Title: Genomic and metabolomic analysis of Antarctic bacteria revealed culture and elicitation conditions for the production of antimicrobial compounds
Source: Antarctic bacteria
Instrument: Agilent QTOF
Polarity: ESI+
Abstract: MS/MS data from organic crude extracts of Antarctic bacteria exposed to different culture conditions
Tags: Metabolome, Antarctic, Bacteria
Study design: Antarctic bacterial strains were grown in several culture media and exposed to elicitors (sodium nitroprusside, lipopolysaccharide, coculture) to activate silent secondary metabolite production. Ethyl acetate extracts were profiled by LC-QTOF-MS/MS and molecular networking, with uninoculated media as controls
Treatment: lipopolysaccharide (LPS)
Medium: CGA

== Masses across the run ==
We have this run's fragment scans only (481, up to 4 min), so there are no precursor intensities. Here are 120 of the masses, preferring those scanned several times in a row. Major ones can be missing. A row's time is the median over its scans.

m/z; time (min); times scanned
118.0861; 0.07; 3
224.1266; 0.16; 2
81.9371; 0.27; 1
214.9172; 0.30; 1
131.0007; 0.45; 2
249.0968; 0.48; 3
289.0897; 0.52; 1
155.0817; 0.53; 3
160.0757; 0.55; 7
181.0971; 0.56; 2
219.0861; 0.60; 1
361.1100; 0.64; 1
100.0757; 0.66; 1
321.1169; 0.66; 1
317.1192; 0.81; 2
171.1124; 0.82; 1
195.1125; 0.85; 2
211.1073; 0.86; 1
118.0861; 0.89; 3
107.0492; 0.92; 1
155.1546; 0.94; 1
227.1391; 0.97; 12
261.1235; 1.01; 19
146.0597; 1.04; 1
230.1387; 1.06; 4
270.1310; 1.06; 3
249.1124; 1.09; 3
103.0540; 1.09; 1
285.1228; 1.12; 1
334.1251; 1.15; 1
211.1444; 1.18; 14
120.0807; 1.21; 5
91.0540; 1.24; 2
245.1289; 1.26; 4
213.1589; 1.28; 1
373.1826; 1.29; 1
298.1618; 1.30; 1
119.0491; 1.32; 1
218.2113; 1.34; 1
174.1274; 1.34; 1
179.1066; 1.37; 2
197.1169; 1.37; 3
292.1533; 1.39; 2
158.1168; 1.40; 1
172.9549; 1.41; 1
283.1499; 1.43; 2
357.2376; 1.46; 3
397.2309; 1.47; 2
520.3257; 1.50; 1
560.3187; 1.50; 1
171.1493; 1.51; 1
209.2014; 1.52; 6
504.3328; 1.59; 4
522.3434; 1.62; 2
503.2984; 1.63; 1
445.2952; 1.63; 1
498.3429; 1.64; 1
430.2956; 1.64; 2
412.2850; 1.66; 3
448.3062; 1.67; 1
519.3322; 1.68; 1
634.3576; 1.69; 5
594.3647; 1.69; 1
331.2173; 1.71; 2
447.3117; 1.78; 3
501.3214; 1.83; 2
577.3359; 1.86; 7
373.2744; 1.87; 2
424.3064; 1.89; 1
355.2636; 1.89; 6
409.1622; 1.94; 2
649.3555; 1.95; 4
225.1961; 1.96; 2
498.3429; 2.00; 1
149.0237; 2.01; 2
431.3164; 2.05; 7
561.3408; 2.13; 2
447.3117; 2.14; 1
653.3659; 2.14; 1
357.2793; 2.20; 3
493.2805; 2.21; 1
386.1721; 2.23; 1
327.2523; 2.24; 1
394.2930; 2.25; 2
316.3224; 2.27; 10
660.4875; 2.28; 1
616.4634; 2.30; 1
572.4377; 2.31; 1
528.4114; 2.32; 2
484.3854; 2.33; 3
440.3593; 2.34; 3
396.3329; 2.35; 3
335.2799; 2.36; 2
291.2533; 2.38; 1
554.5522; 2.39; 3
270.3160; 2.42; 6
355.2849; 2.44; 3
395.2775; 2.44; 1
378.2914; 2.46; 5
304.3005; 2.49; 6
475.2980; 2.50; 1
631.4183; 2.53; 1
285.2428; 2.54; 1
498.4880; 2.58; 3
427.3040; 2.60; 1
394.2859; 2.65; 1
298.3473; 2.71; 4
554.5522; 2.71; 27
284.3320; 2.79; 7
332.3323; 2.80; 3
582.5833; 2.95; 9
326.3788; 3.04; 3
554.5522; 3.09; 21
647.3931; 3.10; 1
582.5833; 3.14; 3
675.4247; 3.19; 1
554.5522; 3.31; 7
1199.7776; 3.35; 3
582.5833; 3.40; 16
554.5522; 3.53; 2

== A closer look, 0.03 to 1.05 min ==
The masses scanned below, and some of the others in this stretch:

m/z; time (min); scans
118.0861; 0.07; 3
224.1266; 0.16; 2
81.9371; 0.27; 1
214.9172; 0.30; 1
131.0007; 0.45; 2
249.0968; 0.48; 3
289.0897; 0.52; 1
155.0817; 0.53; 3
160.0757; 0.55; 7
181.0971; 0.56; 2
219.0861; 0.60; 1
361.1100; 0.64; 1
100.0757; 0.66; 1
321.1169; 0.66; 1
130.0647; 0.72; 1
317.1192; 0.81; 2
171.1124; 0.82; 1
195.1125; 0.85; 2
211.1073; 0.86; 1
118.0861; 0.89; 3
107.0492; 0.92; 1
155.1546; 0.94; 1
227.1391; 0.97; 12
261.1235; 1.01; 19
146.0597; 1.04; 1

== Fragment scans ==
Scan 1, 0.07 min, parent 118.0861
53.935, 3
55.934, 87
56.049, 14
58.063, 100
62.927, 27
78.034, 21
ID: Composition C5H12NO2+; not identified further. A better scan would help confirm this. Some main peaks are unassigned, so the spectrum may be mixed.

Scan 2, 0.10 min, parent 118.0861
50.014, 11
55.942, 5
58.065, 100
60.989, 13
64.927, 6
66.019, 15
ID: Ion formula probably C5H12NO2+.
Assigned peaks: m/z 58.065 C3H8N+ (C2H4O2 lost)

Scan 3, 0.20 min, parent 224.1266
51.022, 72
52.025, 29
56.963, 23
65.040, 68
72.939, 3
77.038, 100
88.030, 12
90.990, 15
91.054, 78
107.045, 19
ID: Composition C12H18NO3+; not identified further. A better scan would help confirm this.
Assigned peaks: m/z 91.054 C7H7+; m/z 77.038 C6H5+; m/z 65.040 C5H5+; m/z 51.022 C4H3+

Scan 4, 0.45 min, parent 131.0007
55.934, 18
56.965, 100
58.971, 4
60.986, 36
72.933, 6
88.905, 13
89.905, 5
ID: Likely inorganic or metal-containing ion.

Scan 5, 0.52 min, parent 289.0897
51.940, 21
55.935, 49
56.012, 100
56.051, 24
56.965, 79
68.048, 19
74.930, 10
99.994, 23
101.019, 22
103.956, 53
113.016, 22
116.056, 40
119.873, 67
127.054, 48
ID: By mass alone: 56.051 C3H6N+, 56.012 C2H2NO+. Formula: undetermined. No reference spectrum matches.

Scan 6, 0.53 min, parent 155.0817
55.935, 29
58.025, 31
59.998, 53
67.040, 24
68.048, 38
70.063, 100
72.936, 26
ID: Ion formula probably C7H11N2O2+. Some main peaks are unassigned, so the spectrum may be mixed.

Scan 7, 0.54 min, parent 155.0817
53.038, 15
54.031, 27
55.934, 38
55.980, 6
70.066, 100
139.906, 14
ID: Ion C7H11N2O2+, likely [M+H]+ of C7H10N2O2; structure open. A better scan would help confirm this.
Assigned peaks: m/z 70.066 C4H8N+ (C3H3NO2 lost); m/z 53.038 C4H5+
Possible structures for C7H10N2O2 [M+H]+ (probability): Cyclo-prolylglycine, O=C1NCC(=O)N2CCCC12 (0.15); 3-propan-2-ylidenepiperazine-2,5-dione, CC(C)=C1NC(=O)CNC1=O (0.03); something else (0.82)

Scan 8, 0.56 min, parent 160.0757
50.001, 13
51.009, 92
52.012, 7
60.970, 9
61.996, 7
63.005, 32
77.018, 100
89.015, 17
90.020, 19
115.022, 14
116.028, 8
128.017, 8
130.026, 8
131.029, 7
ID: Composition C10H10NO+; not identified further. A better scan would help confirm this. Some main peaks are unassigned, so the spectrum may be mixed.

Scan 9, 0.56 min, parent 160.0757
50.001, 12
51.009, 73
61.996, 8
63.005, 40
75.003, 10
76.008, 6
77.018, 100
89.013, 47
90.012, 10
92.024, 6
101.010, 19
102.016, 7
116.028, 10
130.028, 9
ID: Composition C10H10NO+; not identified further. A better scan would help confirm this. Some main peaks are unassigned, so the spectrum may be mixed.

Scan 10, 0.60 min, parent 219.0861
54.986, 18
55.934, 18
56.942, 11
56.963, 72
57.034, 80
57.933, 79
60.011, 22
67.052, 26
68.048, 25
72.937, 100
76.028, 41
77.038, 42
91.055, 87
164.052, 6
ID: Losses from the precursor: C6H10O5 to 57.034. By mass alone: 57.034 C3H5O+. Formula: undetermined. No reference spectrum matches.

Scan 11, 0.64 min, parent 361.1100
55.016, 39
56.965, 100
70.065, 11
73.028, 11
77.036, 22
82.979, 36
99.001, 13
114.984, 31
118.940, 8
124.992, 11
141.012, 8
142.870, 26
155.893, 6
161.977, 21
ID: By mass alone: 73.028 C3H5O2+, 70.065 C4H8N+, 55.016 C3H3O+. Formula: undetermined. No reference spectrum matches.

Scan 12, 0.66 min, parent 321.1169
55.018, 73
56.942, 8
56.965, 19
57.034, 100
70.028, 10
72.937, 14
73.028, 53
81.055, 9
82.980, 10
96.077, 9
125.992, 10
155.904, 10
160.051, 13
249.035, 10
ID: By mass alone: 73.028 C3H5O2+, 70.028 C3H4NO+, 57.034 C3H5O+, 55.018 C3H3O+. Formula: undetermined. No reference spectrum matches.

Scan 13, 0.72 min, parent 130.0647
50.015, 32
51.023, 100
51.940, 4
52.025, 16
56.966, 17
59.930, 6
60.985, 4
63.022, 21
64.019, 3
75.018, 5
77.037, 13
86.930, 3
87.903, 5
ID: Composition C9H8N+; not identified further. Class: Quinolines and derivatives.
Assigned peaks: m/z 77.037 C6H5+ (C3H3N lost); m/z 63.022 C5H3+ (C4H5N lost); m/z 51.023 C4H3+ (C5H5N lost)

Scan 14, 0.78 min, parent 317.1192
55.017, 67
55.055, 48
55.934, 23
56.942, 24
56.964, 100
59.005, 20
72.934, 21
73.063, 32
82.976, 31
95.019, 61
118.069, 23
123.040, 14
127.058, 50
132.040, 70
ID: Ion formula probably C17H18NO5+. What was isolated is the M+1 isotope of that ion.

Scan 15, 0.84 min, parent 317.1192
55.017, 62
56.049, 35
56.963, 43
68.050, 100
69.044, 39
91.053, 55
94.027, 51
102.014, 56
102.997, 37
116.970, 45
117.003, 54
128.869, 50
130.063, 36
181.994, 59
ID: By mass alone: 69.044 C3H5N2+, 68.050 C4H6N+, 56.049 C3H6N+, 55.017 C3H3O+. Formula: undetermined. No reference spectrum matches.

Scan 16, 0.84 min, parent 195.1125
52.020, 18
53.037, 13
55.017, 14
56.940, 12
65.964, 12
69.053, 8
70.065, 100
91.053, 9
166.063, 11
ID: Ion C10H15N2O2+, likely [M+H]+ of C10H14N2O2; structure open.
Assigned peaks: m/z 91.053 C7H7+; m/z 70.065 C4H8N+; m/z 55.017 C3H3O+; m/z 53.037 C4H5+
Possible structures for C10H14N2O2 [M+H]+ (probability): O=C1C2CCCN2C(=O)C2CCCN12 (0.26); something else (0.74)

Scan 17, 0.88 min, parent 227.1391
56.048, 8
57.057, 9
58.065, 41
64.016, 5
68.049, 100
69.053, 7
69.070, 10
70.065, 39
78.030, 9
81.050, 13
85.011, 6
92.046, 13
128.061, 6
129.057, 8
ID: Ion formula probably C11H19N2O3+.
Assigned peaks: m/z 70.065 C4H8N+; m/z 69.070 C5H9+; m/z 68.049 C4H6N+; m/z 64.016 C4H2N+; m/z 58.065 C3H8N+; m/z 56.048 C3H6N+

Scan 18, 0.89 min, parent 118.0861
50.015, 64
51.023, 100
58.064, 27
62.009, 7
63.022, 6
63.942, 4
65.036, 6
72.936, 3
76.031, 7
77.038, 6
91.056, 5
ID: Ion formula probably C5H12NO2+. Class: Carboxylic acids and derivatives.
Assigned peaks: m/z 58.064 C3H8N+ (C2H4O2 lost); m/z 51.023 C4H3+

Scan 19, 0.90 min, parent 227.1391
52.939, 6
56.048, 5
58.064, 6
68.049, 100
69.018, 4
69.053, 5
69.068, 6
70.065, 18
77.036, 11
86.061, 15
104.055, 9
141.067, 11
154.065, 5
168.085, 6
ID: [M+H]+ of C11H18N2O3; a weak lead is cyclo(L-Leu-L-4-Hyp), CC(C)CC1NC(=O)C2CC(O)CN2C1=O or something close to it. Class: Carboxylic acids and derivatives.
Assigned peaks: m/z 141.067 C6H9N2O2+ (C5H10O lost); m/z 86.061 C4H8NO+; m/z 70.065 C4H8N+; m/z 69.068 C5H9+; m/z 68.049 C4H6N+; m/z 58.064 C3H8N+; m/z 56.048 C3H6N+
Possible structures for C11H18N2O3 [M+H]+ (probability): cyclo(L-Leu-L-4-Hyp), CC(C)CC1NC(=O)C2CC(O)CN2C1=O (0.21); CC(C)CC1NC(=O)C2C(O)CCN2C1=O (0.06); CCC(C)C1NC(=O)C2CC(O)CN2C1=O (0.04); CCC(C)C1NC(=O)C2C(O)CCN2C1=O (0.04); something else (0.65)

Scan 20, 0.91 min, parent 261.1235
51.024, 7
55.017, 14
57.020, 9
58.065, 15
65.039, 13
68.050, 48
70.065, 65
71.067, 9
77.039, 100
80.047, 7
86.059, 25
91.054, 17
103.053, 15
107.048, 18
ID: [M+H]+ of C14H16N2O3; a weak lead is cyclo(tyrosyl-prolyl), O=C1NC(Cc2ccc(O)cc2)C(=O)N2CCCC12 or something close to it. Class: Carboxylic acids and derivatives.
Assigned peaks: m/z 107.048 C7H7O+; m/z 103.053 C8H7+; m/z 91.054 C7H7+; m/z 86.059 C4H8NO+; m/z 77.039 C6H5+; m/z 70.065 C4H8N+; m/z 68.050 C4H6N+; m/z 65.039 C5H5+; m/z 58.065 C3H8N+; m/z 55.017 C3H3O+; m/z 51.024 C4H3+

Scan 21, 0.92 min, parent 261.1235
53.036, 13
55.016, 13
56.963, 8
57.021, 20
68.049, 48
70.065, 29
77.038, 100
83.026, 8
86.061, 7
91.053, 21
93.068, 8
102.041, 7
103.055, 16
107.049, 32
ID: [M+H]+ of C14H16N2O3; a weak lead is cyclo(tyrosyl-prolyl), O=C1NC(Cc2ccc(O)cc2)C(=O)N2CCCC12 or something close to it. Class: Carboxylic acids and derivatives.
Assigned peaks: m/z 107.049 C7H7O+; m/z 103.055 C8H7+; m/z 93.068 C7H9+; m/z 91.053 C7H7+; m/z 77.038 C6H5+; m/z 70.065 C4H8N+; m/z 68.049 C4H6N+; m/z 55.016 C3H3O+

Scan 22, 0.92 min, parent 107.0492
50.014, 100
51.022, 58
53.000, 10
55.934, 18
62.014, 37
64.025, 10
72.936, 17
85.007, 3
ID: Composition C7H7O+; not identified further.
Assigned peaks: m/z 51.022 C4H3+ (C3H4O lost)

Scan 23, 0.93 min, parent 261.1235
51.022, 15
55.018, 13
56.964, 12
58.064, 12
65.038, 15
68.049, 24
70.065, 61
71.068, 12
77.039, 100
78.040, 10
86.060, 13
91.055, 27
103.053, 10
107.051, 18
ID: [M+H]+ of C14H16N2O3; probably cyclo(tyrosyl-prolyl), O=C1NC(Cc2ccc(O)cc2)C(=O)N2CCCC12 or a near isomer. Class: Carboxylic acids and derivatives.
Assigned peaks: m/z 103.053 C8H7+; m/z 91.055 C7H7+; m/z 86.060 C4H8NO+; m/z 77.039 C6H5+; m/z 70.065 C4H8N+; m/z 68.049 C4H6N+; m/z 65.038 C5H5+; m/z 58.064 C3H8N+; m/z 55.018 C3H3O+; m/z 51.022 C4H3+

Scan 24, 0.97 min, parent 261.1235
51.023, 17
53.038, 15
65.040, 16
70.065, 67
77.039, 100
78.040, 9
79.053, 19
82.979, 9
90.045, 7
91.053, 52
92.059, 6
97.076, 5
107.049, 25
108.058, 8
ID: cyclo(tyrosyl-prolyl), O=C1NC(Cc2ccc(O)cc2)C(=O)N2CCCC12 or a close isomer (C14H16N2O3, [M+H]+). Class: Carboxylic acids and derivatives.
Assigned peaks: m/z 107.049 C7H7O+; m/z 97.076 C5H9N2+; m/z 91.053 C7H7+; m/z 79.053 C6H7+; m/z 77.039 C6H5+; m/z 70.065 C4H8N+; m/z 65.040 C5H5+; m/z 53.038 C4H5+; m/z 51.023 C4H3+

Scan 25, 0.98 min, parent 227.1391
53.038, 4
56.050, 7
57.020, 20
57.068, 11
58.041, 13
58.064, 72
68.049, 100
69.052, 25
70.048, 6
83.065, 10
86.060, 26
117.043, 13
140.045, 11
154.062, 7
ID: Ion C11H19N2O3+, likely [M+H]+ of C11H18N2O3; structure open.
Assigned peaks: m/z 86.060 C4H8NO+; m/z 68.049 C4H6N+; m/z 58.064 C3H8N+; m/z 57.068 C4H9+; m/z 56.050 C3H6N+; m/z 53.038 C4H5+
Possible structures for C11H18N2O3 [M+H]+ (probability): CC(C)CC1NC(=O)C2C(O)CCN2C1=O (0.10); cyclo(L-Leu-L-4-Hyp), CC(C)CC1NC(=O)C2CC(O)CN2C1=O (0.09); CCC(C)C1NC(=O)C2C(O)CCN2C1=O (0.06); CCC(C)C1NC(=O)C2CC(O)CN2C1=O (0.04); something else (0.71)

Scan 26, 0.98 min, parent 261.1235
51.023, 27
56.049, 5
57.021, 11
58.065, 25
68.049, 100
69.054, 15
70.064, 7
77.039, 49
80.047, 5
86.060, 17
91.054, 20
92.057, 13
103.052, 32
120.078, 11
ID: Ion C14H17N2O3+, likely [M+H]+ of C14H16N2O3; structure open. Class: Carboxylic acids and derivatives.
Assigned peaks: m/z 103.052 C8H7+; m/z 91.054 C7H7+; m/z 86.060 C4H8NO+; m/z 77.039 C6H5+; m/z 70.064 C4H8N+; m/z 68.049 C4H6N+; m/z 58.065 C3H8N+; m/z 56.049 C3H6N+; m/z 51.023 C4H3+
Possible structures for C14H16N2O3 [M+H]+ (probability): cyclo(Phe-4-Hyp), O=C1C(Cc2ccccc2)N=C(O)C2CC(O)CN12 (0.33); cyclo(-L-Phe-D-6-Hyp), O=C1C(Cc2ccccc2)N=C(O)C2(O)CCCN12 (0.07); CC12CCC(=O)N1C(Cc1ccccc1)C(=O)N2O (0.06); O=C1NC(Cc2ccccc2)C(=O)N2CCC(O)C12 (0.05); something else (0.49)

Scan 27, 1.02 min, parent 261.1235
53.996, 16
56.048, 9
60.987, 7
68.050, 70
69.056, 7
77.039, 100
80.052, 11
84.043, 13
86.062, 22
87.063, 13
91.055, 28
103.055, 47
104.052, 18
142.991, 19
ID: Ion C14H17N2O3+, likely [M+H]+ of C14H16N2O3; structure open. Class: Carboxylic acids and derivatives.
Assigned peaks: m/z 103.055 C8H7+; m/z 91.055 C7H7+; m/z 84.043 C4H6NO+; m/z 77.039 C6H5+; m/z 68.050 C4H6N+; m/z 56.048 C3H6N+; m/z 53.996 C2NO+
Possible structures for C14H16N2O3 [M+H]+ (probability): cyclo(Phe-4-Hyp), O=C1C(Cc2ccccc2)N=C(O)C2CC(O)CN12 (0.33); cyclo(-L-Phe-D-6-Hyp), O=C1C(Cc2ccccc2)N=C(O)C2(O)CCCN12 (0.07); CC12CCC(=O)N1C(Cc1ccccc1)C(=O)N2O (0.06); O=C1NC(Cc2ccccc2)C(=O)N2CCC(O)C12 (0.05); something else (0.49)

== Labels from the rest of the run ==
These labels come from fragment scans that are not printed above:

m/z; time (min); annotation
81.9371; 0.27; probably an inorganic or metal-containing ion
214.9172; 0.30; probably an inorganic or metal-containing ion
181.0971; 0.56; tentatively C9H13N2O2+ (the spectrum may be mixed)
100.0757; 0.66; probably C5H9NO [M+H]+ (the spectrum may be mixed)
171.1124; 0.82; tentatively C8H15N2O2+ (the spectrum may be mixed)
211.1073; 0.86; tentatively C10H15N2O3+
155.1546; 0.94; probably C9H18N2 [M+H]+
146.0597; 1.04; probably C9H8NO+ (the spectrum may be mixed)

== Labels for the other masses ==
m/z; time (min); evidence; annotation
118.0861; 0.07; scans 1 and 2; probably C5H12NO2+ (the spectrum may be mixed)
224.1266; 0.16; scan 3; probably C12H18NO3+
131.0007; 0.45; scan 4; probably an inorganic or metal-containing ion
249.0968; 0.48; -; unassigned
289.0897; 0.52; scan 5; unassigned
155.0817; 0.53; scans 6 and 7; probably C7H10N2O2 [M+H]+
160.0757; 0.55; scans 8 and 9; probably C10H10NO+ (the spectrum may be mixed)
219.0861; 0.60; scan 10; unassigned
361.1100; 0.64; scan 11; unassigned
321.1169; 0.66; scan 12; unassigned
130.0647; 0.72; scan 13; C9H8N+
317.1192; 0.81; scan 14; perhaps an isotope peak of C17H18NO5+
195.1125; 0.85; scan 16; probably C10H14N2O2 [M+H]+
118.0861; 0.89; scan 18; tentatively C5H12NO2+
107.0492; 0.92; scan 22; C7H7O+
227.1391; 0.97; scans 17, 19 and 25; tentatively cyclo(L-Leu-L-4-Hyp) or an isomer, C11H18N2O3 [M+H]+
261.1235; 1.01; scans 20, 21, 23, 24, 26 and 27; likely cyclo(tyrosyl-prolyl) or an isomer, C14H16N2O3 [M+H]+